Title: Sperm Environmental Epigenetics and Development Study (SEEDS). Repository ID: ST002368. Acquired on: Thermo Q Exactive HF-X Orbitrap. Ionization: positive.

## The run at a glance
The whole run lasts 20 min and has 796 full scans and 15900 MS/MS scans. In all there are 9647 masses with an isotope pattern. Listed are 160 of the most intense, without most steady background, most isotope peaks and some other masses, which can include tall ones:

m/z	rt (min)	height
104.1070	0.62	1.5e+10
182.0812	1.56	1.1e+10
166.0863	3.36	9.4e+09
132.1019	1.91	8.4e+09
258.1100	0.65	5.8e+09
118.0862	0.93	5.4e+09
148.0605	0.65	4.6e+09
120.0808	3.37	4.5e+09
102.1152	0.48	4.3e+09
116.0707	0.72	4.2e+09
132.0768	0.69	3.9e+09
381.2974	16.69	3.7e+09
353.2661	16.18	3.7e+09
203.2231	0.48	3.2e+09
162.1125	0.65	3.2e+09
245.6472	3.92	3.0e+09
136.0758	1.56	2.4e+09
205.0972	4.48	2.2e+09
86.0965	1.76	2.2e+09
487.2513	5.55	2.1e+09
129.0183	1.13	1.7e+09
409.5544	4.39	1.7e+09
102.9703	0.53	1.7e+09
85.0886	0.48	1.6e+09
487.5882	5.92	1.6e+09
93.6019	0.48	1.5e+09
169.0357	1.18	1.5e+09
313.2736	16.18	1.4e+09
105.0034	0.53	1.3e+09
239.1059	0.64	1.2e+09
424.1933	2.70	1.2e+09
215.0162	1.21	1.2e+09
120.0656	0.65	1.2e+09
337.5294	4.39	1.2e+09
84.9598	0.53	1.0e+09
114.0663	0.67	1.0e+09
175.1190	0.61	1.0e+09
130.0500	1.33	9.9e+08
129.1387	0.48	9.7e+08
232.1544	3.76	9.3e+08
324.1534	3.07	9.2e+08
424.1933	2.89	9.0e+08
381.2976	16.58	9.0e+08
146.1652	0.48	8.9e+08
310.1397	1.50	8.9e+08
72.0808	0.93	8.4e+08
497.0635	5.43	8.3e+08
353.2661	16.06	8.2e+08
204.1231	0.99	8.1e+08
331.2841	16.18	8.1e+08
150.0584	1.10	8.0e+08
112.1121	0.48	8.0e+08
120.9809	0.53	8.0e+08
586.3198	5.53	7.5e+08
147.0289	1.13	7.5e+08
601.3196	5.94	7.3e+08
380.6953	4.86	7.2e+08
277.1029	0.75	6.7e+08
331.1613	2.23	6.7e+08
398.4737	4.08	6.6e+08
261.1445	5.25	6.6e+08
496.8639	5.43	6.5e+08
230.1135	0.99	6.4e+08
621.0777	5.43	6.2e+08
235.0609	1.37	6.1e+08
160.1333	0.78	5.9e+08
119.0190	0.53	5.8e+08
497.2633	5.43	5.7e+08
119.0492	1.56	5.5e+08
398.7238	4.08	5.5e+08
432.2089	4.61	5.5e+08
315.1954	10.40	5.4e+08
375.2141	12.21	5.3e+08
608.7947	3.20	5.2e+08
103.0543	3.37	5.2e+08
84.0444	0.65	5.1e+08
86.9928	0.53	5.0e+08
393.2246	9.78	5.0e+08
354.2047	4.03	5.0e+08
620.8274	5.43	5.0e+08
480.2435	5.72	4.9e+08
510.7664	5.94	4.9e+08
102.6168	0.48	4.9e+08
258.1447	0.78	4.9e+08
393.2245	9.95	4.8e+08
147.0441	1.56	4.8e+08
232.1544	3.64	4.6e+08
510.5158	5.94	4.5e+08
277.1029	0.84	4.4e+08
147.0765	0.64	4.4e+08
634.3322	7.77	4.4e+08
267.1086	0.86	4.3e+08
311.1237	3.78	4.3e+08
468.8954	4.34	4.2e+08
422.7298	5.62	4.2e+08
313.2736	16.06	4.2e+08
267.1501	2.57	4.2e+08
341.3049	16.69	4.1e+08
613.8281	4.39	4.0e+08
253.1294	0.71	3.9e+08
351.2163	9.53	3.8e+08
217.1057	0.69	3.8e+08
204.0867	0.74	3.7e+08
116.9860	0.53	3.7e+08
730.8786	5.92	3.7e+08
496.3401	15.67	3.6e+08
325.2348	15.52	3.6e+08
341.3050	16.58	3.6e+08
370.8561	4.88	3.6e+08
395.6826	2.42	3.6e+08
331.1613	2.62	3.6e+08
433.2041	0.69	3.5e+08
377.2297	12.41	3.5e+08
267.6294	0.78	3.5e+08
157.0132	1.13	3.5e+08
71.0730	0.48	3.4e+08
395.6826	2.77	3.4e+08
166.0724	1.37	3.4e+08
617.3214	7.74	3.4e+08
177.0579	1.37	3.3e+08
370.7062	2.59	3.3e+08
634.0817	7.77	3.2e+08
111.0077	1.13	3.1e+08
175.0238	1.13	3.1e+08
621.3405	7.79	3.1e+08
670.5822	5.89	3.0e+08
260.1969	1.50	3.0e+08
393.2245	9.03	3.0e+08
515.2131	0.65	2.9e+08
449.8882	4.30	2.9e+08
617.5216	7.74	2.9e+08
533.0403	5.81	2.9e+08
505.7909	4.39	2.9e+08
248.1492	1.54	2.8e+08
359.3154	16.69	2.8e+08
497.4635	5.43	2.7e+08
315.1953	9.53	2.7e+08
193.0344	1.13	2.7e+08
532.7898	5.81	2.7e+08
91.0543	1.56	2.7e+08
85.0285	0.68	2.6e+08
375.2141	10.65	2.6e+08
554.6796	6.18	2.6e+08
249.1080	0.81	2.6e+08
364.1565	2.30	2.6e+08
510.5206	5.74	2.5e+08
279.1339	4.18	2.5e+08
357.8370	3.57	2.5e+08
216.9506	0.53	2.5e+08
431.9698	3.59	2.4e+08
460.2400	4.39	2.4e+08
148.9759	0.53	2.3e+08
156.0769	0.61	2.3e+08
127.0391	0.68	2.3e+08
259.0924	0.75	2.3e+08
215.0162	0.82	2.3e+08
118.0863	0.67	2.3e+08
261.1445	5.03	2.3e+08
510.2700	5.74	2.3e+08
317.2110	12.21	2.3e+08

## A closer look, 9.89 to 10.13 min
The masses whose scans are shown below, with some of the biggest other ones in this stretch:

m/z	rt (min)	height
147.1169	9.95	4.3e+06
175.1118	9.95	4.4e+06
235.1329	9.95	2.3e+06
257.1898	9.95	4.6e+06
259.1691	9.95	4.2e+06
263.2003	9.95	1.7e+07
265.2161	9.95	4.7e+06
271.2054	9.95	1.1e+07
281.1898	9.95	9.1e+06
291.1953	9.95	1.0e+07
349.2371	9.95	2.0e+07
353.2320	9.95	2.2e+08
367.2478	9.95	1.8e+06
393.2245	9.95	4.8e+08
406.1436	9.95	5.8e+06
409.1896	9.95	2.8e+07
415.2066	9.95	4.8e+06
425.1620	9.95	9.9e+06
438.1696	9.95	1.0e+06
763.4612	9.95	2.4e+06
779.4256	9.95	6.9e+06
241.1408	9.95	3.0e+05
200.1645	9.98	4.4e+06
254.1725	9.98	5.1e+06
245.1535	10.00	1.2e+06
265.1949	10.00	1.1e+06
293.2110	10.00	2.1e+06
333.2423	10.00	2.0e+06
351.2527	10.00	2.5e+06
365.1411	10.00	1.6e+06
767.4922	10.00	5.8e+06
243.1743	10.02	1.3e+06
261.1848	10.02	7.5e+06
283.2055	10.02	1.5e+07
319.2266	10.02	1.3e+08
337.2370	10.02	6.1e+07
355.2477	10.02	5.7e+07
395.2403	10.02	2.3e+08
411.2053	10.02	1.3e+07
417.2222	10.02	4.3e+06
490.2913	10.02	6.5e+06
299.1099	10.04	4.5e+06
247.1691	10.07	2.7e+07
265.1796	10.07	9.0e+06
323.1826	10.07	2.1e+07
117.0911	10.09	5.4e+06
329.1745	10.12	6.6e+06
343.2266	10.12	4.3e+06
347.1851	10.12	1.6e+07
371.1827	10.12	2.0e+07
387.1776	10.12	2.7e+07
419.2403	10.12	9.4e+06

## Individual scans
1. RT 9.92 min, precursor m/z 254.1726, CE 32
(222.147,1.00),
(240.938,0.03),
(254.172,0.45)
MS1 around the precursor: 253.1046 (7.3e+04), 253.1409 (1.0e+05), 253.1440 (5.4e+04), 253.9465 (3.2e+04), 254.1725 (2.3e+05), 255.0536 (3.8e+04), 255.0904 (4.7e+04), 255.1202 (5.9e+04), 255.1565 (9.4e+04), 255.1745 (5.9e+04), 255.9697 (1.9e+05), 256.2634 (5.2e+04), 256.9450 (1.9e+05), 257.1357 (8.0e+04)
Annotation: Tentative composition C12H25NNaO3+. This scan alone may not settle the call.

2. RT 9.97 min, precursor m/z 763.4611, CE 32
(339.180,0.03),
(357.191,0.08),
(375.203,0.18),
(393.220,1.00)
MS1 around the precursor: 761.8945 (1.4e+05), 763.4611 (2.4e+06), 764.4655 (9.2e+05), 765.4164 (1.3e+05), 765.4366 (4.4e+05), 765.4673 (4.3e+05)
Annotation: Tentative composition C40H68NaO12+. This ion alone may not settle the call.

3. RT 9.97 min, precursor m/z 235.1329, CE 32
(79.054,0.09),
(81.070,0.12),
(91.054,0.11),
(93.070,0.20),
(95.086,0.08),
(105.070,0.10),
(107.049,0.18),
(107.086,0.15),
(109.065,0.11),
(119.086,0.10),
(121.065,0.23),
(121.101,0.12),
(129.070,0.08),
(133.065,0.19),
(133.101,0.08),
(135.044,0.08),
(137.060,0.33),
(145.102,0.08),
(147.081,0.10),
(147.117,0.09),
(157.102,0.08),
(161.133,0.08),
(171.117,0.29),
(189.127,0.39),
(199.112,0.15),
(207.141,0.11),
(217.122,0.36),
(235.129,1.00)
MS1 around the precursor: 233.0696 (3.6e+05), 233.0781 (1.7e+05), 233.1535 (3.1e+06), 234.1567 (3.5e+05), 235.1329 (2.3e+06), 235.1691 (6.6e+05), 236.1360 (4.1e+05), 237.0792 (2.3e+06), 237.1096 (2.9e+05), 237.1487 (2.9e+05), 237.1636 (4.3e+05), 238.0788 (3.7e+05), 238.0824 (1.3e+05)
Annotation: Fragment formulas: 217.122 C14H17O2+, 189.127 C13H17O+, 171.117 C13H15+, 137.060 C8H9O2+, 121.065 C8H9O+, 93.070 C7H9+. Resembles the [M+H]+ spectrum of parthenolide (C=C1C(=O)OC2C1CCC(C)=CCCC1(C)OC21, m/z 249.1485); the precursor differs by -CH2. 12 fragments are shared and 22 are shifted. Likely C14H18O3, observed as [M+H]+. The link is tentative.

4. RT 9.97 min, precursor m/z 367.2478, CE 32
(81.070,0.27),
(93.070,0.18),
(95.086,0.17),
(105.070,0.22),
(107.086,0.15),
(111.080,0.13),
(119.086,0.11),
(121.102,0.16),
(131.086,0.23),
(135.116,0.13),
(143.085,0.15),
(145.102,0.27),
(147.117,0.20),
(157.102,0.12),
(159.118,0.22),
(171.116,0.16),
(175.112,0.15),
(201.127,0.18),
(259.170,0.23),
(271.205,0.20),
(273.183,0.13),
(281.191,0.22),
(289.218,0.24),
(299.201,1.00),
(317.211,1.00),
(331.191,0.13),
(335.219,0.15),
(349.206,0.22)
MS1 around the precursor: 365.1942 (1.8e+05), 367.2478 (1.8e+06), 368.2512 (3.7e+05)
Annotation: Ion formula C21H35O5+; adduct and structure open.

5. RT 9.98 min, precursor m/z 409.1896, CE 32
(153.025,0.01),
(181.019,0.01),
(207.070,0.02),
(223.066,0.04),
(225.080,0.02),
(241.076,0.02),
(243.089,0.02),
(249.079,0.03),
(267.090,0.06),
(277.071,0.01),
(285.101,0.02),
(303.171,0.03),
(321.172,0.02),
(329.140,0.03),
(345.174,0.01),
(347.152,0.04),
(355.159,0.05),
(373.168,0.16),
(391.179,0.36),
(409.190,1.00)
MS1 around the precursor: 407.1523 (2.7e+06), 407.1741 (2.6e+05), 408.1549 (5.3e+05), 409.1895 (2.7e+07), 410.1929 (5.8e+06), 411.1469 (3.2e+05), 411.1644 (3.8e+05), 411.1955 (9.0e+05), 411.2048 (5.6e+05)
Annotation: Likely metal adduct ion.

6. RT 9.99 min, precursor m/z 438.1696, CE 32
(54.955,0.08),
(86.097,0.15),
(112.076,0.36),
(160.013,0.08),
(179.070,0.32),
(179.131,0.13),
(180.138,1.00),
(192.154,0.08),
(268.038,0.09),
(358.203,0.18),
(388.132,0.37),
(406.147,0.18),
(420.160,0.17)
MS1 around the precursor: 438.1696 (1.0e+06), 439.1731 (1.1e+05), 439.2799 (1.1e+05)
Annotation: Precursor loses H2O to 420.160, HPO3 to 358.203. Small ions: 112.076 C6H10NO+, 86.097 C5H12N+. Often a marker: 86.097 (leucine or isoleucine immonium); isomers are possible.

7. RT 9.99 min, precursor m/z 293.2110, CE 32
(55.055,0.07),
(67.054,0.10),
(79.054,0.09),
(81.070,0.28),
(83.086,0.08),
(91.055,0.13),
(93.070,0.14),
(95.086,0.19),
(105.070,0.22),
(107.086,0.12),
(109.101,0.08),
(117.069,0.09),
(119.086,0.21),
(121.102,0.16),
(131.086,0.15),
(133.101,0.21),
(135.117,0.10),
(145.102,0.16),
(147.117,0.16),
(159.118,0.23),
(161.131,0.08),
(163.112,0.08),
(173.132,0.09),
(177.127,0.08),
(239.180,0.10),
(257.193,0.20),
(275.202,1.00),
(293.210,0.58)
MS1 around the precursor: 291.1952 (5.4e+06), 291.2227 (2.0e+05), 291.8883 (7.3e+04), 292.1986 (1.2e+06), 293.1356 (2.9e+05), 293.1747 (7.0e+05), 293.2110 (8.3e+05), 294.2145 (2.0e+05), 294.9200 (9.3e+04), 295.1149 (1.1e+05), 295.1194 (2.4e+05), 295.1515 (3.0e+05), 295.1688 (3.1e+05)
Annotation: Fragments: 275.202 C18H27O2+, 159.118 C12H15+, 81.070 C6H9+. Ion formula C18H29O3+; adduct and structure open.

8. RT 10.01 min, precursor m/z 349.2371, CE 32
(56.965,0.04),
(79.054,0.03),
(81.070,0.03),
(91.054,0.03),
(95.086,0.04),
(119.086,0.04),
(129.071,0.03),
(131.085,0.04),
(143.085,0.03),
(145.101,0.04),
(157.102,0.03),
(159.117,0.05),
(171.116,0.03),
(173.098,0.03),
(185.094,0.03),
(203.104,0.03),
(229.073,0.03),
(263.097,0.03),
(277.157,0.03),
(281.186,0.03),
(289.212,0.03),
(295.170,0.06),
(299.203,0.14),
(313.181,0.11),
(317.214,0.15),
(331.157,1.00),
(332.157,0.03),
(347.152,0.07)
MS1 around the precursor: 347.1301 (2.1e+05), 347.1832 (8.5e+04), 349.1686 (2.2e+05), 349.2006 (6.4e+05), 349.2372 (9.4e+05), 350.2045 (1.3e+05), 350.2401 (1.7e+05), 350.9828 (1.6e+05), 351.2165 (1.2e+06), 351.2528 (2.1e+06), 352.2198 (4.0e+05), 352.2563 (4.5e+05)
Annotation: Assigned ions: 159.117 C12H15+, 145.101 C11H13+. Ion formula C21H33O4+; adduct and structure open.

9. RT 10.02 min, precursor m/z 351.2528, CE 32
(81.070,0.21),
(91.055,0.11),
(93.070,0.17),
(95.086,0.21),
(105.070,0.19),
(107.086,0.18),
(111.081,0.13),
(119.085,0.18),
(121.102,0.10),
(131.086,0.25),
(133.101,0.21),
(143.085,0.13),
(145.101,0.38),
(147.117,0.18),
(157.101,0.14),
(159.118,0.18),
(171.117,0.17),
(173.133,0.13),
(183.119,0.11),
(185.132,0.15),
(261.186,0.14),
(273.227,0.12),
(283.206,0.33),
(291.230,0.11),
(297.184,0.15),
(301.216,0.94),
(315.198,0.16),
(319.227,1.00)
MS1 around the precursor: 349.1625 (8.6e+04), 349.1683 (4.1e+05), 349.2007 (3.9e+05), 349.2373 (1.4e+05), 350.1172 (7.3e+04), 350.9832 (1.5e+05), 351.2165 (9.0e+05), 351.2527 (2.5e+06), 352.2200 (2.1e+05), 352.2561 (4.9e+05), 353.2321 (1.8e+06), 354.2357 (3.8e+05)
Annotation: Fragments: 319.227 C20H31O3+, 301.216 C20H29O2+, 145.101 C11H13+. Ion formula C21H35O4+; adduct and structure open.

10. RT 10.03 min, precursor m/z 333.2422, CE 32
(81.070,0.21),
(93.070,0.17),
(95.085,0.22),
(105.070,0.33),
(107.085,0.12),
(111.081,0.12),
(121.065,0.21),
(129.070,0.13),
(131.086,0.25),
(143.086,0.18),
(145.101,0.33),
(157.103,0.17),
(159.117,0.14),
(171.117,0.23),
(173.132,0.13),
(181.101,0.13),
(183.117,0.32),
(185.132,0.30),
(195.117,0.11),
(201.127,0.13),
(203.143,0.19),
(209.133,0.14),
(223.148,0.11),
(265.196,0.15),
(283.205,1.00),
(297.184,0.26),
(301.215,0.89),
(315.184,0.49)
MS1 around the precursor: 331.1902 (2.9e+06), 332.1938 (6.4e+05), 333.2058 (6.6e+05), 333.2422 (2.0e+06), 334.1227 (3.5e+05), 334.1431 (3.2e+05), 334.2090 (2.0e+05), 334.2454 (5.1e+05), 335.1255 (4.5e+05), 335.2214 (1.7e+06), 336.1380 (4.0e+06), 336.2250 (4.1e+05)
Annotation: Peaks explained: 301.215 C20H29O2+, 283.205 C20H27O+, 105.070 C8H9+. Ion formula C21H33O3+; adduct and structure open.
Chance of each structure: CCCCCC(O)C=CC1C(=O)C=CC1CCCCCCC(=O)OC as [M+H-H2O]+: 0.20; CCCCCC=CC=C1C=CC(=O)C1CCCCCCC(=O)OC as [M+H]+ (in silico): 0.05; Prostaglandin A1 methyl ester, CCCCCC(O)C=CC1C=CC(=O)C1CCCCCCC(=O)OC as [M+H-H2O]+: 0.03; none of these: 0.72

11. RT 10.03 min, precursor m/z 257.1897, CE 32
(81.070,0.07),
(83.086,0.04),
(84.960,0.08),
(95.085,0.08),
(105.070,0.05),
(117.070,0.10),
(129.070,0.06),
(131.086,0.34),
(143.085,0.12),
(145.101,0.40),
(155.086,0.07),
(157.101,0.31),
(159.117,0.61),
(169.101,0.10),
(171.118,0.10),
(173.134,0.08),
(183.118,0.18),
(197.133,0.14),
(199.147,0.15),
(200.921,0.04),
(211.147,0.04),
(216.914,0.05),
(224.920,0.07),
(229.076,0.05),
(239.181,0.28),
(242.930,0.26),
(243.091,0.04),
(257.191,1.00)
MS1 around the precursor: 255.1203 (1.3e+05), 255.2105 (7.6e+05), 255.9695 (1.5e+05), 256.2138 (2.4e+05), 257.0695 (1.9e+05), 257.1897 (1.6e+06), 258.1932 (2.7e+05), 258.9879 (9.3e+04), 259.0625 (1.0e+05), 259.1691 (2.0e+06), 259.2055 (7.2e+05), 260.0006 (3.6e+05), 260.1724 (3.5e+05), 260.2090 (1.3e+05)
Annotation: Peaks explained: 239.181 C18H23+, 183.118 C14H15+, 159.117 C12H15+, 157.101 C12H13+, 145.101 C11H13+, 131.086 C10H11+. Tentative composition C18H25O+.

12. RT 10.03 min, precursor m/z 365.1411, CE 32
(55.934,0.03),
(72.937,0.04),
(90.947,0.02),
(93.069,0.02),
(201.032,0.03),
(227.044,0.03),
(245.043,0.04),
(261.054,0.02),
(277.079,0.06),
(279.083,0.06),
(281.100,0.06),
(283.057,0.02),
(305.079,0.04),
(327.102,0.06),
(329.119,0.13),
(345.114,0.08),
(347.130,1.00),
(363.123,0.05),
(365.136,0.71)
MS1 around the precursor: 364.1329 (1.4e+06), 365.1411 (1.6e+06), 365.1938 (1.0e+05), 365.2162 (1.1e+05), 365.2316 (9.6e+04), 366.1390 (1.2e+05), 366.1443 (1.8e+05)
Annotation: Probably not a sample metabolite as such: iron adduct ion, FeC18H29O4+.

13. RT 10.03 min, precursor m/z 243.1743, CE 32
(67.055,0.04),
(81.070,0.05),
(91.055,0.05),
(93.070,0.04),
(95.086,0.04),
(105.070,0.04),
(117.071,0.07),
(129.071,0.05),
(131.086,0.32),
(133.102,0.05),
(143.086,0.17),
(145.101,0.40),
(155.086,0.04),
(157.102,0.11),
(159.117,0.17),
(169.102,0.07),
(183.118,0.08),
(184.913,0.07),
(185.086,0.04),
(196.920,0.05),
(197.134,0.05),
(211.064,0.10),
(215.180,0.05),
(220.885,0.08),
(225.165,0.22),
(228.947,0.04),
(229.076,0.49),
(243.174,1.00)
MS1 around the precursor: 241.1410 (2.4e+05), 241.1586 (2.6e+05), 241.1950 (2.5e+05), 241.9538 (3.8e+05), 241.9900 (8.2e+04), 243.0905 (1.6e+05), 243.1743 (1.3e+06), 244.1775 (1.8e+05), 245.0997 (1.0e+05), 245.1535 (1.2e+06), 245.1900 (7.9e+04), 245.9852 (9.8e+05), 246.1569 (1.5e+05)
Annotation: Ion formula C17H23O+; adduct and structure open. This ion alone may not settle the call.

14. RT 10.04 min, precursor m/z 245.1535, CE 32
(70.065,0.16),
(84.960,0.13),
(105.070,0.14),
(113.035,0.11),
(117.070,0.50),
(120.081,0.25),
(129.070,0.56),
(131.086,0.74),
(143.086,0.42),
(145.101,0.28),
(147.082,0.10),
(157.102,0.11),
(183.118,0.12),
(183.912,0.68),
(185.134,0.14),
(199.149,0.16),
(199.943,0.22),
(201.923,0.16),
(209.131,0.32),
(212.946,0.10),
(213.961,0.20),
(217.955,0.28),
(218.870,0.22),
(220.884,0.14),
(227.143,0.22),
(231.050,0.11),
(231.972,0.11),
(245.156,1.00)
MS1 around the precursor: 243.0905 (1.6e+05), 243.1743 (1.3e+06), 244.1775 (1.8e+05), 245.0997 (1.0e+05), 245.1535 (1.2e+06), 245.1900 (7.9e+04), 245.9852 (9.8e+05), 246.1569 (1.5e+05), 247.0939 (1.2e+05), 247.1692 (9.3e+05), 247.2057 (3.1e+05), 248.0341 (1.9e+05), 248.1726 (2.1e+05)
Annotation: Precursor loses H2O to 227.143, 2 H2O to 209.131, CH2O2 to 199.149. Small ions: 145.101 C11H13+, 143.086 C11H11+, 131.086 C10H11+, 129.070 C10H9+, 117.070 C9H9+.

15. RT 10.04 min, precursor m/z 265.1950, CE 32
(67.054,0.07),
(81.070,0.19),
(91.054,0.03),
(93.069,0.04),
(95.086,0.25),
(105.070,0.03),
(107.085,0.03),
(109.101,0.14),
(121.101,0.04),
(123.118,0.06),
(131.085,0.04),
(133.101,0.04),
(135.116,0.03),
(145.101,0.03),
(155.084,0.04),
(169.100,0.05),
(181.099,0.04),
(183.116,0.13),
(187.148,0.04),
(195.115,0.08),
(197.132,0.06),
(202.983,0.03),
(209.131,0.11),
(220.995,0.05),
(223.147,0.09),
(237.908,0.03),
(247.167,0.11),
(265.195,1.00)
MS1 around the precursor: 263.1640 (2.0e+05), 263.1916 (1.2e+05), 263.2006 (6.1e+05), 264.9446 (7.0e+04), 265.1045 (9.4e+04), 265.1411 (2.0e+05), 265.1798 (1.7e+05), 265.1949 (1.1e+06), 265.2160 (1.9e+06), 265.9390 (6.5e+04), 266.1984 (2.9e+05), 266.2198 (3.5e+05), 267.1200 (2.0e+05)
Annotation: Peaks explained: 183.116 C14H15+, 109.101 C8H13+, 95.086 C7H11+, 81.070 C6H9+. Ion formula C20H25+; adduct and structure open.

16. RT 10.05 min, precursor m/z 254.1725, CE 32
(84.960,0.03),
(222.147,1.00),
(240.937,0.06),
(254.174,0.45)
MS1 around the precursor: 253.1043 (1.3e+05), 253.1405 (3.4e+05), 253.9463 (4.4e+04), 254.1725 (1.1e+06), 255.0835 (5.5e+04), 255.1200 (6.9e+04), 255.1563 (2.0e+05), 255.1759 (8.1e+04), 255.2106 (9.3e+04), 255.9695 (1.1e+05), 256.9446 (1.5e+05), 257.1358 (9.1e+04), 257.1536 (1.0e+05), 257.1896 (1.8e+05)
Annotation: Tentative composition C12H25NNaO3+. This scan alone may not settle the call.

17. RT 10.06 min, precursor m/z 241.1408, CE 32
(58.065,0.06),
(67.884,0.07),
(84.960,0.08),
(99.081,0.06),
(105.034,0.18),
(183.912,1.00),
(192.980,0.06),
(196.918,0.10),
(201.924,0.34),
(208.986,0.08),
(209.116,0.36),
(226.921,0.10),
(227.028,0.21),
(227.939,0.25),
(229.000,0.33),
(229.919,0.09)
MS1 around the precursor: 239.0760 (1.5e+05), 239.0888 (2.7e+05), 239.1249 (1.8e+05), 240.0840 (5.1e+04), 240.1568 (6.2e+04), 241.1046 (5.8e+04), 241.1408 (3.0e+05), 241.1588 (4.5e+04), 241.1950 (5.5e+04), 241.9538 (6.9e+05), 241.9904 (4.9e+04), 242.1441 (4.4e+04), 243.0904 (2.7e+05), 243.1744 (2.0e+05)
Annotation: Likely inorganic or metal-containing ion. This scan alone may not settle the call.

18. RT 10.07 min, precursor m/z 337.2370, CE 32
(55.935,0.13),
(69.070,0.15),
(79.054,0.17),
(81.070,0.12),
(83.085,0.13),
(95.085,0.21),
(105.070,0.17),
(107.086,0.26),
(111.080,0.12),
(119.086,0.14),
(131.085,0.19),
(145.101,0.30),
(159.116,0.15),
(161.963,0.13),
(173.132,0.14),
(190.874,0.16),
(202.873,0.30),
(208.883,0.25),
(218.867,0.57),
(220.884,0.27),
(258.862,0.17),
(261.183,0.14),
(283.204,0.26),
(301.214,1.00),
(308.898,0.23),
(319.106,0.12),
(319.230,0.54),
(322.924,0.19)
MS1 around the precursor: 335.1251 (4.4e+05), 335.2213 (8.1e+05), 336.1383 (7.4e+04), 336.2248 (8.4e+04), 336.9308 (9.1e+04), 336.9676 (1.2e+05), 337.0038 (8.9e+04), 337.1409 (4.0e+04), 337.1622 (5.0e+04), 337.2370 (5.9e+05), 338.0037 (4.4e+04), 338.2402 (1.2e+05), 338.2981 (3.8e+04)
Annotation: Ion formula C20H33O4+; adduct and structure open. This ion alone may not settle the call.

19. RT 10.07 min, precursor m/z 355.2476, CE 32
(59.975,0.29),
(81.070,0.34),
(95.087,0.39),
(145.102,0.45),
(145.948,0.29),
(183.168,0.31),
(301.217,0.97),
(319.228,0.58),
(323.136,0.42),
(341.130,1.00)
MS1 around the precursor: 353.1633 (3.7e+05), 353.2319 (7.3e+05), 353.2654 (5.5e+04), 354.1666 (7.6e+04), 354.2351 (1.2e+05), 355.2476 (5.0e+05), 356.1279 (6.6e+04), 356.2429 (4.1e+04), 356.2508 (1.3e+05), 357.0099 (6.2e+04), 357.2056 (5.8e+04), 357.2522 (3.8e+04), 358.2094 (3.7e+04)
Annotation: Tentative composition C20H35O5+.

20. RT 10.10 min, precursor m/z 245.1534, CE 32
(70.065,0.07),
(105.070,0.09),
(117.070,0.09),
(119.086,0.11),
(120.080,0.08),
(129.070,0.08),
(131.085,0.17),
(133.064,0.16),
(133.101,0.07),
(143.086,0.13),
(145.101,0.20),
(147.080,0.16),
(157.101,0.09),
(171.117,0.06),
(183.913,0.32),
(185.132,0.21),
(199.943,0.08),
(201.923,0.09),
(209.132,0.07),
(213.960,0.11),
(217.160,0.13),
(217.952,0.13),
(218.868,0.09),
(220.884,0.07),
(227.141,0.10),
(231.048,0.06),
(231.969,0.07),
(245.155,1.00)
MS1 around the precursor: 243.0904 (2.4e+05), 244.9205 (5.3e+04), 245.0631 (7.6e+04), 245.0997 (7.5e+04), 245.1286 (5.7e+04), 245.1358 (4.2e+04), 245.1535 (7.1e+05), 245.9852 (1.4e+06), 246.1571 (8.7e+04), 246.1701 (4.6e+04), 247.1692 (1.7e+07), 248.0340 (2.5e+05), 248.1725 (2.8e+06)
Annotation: Precursor loses CO to 217.160, 2 H2O to 209.132, C2H4O2 to 185.132. Small ions: 145.101 C11H13+, 143.086 C11H11+, 131.085 C10H11+, 119.086 C9H11+, 105.070 C8H9+.

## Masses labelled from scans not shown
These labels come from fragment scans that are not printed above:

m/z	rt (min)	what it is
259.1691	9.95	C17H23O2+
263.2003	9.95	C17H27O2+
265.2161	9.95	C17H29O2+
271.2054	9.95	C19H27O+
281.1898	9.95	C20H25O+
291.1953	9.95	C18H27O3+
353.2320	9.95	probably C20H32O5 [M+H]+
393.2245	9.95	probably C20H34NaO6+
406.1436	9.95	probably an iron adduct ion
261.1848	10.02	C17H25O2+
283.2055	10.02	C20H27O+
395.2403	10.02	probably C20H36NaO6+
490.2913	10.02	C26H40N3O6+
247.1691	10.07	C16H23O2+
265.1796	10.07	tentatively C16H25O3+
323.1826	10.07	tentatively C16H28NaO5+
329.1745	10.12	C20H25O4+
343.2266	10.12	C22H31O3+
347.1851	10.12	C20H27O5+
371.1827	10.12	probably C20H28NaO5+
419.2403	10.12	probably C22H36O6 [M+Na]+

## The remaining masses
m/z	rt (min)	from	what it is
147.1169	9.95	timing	probably an in-source fragment of the molecule that gives 235.1329 (C14H18O3)
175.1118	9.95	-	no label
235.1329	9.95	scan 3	probably C14H18O3 [M+H]+
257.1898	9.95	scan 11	tentatively C18H25O+
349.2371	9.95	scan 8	probably C21H33O4+
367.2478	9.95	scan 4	C21H35O5+
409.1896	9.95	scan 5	probably a metal adduct ion
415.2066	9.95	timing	probably [M+2Na-H]+ of the molecule that gives 393.2245 (C20H34O6)
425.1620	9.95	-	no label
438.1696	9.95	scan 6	no label
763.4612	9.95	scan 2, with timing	probably [2M+Na]+ of the molecule that gives 393.2245 (C20H34O6)
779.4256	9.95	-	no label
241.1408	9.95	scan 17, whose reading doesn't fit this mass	no label
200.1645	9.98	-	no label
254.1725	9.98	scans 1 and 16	tentatively C12H25NNaO3+
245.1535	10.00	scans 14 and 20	no label
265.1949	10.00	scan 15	C20H25+
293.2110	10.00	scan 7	C18H29O3+
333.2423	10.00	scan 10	C21H33O3+
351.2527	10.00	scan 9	C21H35O4+
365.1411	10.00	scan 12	probably an iron adduct ion
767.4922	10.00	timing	probably [2M+Na]+ of the molecule that gives 395.2403 (C20H36O6)
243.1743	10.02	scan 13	probably C17H23O+
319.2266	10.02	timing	probably [M+H-2H2O]+ of the molecule that gives 355.2477 (tentatively C20H34O5)
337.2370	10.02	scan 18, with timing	probably [M+H-H2O]+ of the molecule that gives 355.2477 (tentatively C20H34O5)
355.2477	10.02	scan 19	tentatively C20H35O5+, which with 337.2370 and 319.2266 fits [M+H]+ of C20H34O5
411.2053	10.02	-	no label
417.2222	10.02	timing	probably [M+2Na-H]+ of the molecule that gives 395.2403 (C20H36O6)
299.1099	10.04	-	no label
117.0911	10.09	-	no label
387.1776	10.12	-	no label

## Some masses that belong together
- At 9.95 min, 2 masses probably come from one molecule, C14H18O3: 235.1329 [M+H]+ and 147.1169 fragment.
- At 9.95 min, 3 masses probably come from one molecule, C20H34O6: 393.2245 [M+Na]+, 415.2066 [M+2Na-H]+ and 763.4612 [2M+Na]+.
- At 10.02 min, 3 masses probably come from one molecule, C20H34O5: 355.2477 [M+H]+, 337.2370 [M+H-H2O]+ and 319.2266 [M+H-2H2O]+.
- At 10.02 min, 3 masses probably come from one molecule, C20H36O6: 395.2403 [M+Na]+, 417.2222 [M+2Na-H]+ and 767.4922 [2M+Na]+.